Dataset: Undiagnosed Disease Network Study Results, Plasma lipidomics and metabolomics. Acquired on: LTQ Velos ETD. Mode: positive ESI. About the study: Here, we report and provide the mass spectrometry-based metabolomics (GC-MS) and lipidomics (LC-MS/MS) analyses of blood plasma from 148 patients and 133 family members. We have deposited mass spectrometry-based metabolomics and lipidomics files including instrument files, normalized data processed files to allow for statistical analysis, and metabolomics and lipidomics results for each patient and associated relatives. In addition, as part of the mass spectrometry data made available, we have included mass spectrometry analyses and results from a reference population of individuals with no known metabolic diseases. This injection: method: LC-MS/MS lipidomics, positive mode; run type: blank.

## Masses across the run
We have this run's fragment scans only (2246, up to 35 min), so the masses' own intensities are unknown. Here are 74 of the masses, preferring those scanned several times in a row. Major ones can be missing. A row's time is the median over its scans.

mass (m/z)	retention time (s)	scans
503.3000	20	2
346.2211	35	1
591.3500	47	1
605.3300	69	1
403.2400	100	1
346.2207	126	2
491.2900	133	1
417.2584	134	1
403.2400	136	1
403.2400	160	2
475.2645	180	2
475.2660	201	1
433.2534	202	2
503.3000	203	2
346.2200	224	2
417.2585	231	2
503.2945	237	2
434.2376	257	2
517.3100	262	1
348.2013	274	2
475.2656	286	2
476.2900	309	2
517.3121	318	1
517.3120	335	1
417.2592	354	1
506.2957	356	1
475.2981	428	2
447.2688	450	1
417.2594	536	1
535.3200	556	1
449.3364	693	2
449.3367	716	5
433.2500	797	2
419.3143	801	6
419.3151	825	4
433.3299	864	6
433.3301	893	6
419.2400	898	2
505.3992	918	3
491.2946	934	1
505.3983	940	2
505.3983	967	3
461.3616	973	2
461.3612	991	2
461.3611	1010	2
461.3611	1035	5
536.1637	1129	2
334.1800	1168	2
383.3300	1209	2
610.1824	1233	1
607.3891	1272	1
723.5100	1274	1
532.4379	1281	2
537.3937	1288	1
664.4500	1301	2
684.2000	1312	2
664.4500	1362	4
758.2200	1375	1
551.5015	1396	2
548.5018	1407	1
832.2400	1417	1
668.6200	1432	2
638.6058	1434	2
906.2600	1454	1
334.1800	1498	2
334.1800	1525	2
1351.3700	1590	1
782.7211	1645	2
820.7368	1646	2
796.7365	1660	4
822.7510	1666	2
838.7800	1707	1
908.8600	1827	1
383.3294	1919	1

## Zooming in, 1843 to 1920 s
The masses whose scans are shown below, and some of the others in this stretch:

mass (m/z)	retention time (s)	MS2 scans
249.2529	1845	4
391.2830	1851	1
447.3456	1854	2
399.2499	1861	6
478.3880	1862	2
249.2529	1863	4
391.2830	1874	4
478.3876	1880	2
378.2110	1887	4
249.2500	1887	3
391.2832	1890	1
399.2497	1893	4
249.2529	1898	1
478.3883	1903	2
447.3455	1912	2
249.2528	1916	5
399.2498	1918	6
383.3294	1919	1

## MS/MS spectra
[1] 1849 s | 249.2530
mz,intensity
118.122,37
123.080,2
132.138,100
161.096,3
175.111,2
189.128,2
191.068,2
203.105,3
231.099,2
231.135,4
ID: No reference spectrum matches. No formula scored well. Low-mass fragments fit 132.138 C7H18NO+, 118.122 C6H16NO+.

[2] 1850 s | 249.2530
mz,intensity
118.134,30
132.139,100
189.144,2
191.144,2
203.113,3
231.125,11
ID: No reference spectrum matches. No formula scored well. Low-mass fragments fit 132.139 C7H18NO+.

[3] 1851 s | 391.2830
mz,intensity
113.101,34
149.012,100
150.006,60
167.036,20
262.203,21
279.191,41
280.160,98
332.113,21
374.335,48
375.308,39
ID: Tentative composition C24H39O4+. Much of the strong signal is not assigned to this ion.

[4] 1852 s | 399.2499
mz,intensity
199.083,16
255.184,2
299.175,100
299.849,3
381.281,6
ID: [M+H]+ of C18H39O7P, probably Tri(butoxyethyl)phosphate, CCCCOCCOP(=O)(OCCOCCCC)OCCOCCCC. Estimated probability 0.85. Likely class: Organic phosphoric acids and derivatives. This scan alone may not settle the call.
Chance of each structure for C18H39O7P [M+H]+:
  0.85 Tri(butoxyethyl)phosphate, CCCCOCCOP(=O)(OCCOCCCC)OCCOCCCC
  0.15 other
Annotated peaks:
  299.175: C16H28O3P+

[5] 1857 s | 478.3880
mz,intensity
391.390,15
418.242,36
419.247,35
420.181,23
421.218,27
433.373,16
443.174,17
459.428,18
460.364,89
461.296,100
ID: Tentative composition C29H52NO4+.

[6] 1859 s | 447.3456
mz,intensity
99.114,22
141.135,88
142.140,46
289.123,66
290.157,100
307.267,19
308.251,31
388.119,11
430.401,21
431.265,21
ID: Tentative composition C28H47O4+. This scan alone may not settle the call. Much of the strong signal is not assigned to this ion.

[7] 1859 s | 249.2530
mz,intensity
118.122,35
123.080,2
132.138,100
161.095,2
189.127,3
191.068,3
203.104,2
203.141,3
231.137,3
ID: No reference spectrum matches. No formula scored well. Low-mass fragments fit 132.138 C7H18NO+, 118.122 C6H16NO+.

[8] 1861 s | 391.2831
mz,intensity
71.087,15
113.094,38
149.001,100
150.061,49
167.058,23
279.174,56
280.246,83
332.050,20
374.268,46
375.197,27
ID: Tentative composition C24H39O4+. This scan alone may not settle the call. Much of the strong signal is not assigned to this ion.

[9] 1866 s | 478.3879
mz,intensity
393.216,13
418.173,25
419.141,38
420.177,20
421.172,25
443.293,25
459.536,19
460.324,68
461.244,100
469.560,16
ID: Tentative composition C29H52NO4+. This scan alone may not settle the call.

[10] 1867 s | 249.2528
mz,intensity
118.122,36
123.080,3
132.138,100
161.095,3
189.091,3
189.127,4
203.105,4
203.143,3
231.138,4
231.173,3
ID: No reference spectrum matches. No formula scored well. Low-mass fragments fit 132.138 C7H18NO+, 118.122 C6H16NO+.

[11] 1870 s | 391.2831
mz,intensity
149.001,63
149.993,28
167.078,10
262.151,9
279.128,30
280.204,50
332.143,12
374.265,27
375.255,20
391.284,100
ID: Tentative composition C24H39O4+. This scan alone may not settle the call.

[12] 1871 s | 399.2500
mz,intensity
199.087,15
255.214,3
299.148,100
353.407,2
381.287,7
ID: Ion formula C18H40O7P+; adduct and structure open. This scan alone may not settle the call. Much of the strong signal is not assigned to this ion.

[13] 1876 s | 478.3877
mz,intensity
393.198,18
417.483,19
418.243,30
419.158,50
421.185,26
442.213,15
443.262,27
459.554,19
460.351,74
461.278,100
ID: Tentative composition C29H52NO4+. This scan alone may not settle the call.

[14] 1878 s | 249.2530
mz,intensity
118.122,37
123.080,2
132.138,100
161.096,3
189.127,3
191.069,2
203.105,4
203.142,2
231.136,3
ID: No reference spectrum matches. No formula scored well. Low-mass fragments fit 132.138 C7H18NO+, 118.122 C6H16NO+.

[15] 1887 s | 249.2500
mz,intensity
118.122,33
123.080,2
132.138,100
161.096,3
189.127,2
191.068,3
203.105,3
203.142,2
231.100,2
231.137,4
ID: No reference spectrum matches. No formula scored well.

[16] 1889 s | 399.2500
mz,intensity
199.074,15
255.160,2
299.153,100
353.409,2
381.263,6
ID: Ion formula C18H40O7P+; adduct and structure open. This scan alone may not settle the call. Much of the strong signal is not assigned to this ion.

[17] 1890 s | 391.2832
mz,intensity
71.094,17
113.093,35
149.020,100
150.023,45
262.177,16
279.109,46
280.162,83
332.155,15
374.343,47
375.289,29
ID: Tentative composition C24H39O4+. Much of the strong signal is not assigned to this ion.

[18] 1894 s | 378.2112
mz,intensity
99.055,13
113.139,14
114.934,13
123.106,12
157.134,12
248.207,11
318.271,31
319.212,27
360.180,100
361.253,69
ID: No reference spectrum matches. No formula scored well. Low-mass fragments fit 157.134 C8H17N2O+, 99.055 C4H7N2O+.

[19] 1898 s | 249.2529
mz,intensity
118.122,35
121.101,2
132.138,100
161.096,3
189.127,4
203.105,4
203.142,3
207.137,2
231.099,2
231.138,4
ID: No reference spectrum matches. No formula scored well. Low-mass fragments fit 132.138 C7H18NO+, 118.122 C6H16NO+.

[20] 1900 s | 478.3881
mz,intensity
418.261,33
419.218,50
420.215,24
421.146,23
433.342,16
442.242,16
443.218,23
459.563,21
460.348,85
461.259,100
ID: Tentative composition C29H52NO4+. This scan alone may not settle the call.

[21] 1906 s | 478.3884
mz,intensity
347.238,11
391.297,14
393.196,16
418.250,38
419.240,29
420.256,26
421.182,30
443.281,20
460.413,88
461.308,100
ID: Tentative composition C29H52NO4+. This scan alone may not settle the call.

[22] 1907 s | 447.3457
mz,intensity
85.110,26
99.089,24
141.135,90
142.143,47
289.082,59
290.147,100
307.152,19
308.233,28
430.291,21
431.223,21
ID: Tentative composition C28H47O4+. This scan alone may not settle the call. Much of the strong signal is not assigned to this ion.

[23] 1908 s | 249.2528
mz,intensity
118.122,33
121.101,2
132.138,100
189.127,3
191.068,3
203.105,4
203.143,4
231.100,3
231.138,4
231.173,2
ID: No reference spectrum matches. No formula scored well. Low-mass fragments fit 132.138 C7H18NO+, 118.122 C6H16NO+.

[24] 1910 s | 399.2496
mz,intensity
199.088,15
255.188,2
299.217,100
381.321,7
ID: Ion formula C18H40O7P+; adduct and structure open. This scan alone may not settle the call.

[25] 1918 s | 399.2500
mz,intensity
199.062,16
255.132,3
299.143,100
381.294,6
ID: Ion formula C18H40O7P+; adduct and structure open. This scan alone may not settle the call. Much of the strong signal is not assigned to this ion.

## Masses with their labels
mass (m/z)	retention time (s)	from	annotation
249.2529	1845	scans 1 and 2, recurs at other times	unlabelled (perhaps background, or a peak's tail)
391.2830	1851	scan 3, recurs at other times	tentatively C24H39O4+ (the spectrum may be mixed) (perhaps background, or a peak's tail)
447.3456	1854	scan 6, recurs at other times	tentatively C28H47O4+ (the spectrum may be mixed) (perhaps background, or a peak's tail)
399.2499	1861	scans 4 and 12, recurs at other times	likely Tri(butoxyethyl)phosphate, C18H39O7P [M+H]+, usually a lab contaminant (perhaps background, or a peak's tail)
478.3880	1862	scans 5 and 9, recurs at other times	tentatively C29H52NO4+ (perhaps background, or a peak's tail)
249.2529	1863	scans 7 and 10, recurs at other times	unlabelled (perhaps background, or a peak's tail)
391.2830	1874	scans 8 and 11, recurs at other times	tentatively C24H39O4+ (the spectrum may be mixed) (perhaps background, or a peak's tail)
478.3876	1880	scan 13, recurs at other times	tentatively C29H52NO4+ (perhaps background, or a peak's tail)
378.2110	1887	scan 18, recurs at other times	unlabelled (perhaps background, or a peak's tail)
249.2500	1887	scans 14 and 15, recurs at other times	unlabelled (perhaps background, or a peak's tail)
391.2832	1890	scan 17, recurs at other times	tentatively C24H39O4+ (the spectrum may be mixed) (perhaps background, or a peak's tail)
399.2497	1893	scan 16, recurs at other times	probably C18H40O7P+ (the spectrum may be mixed) (perhaps background, or a peak's tail)
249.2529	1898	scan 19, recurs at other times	unlabelled (perhaps background, or a peak's tail)
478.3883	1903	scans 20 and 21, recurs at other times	tentatively C29H52NO4+ (perhaps background, or a peak's tail)
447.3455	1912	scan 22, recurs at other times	tentatively C28H47O4+ (the spectrum may be mixed) (perhaps background, or a peak's tail)
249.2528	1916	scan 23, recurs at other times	unlabelled (perhaps background, or a peak's tail)
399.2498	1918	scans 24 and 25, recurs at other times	probably C18H40O7P+ (perhaps background, or a peak's tail)
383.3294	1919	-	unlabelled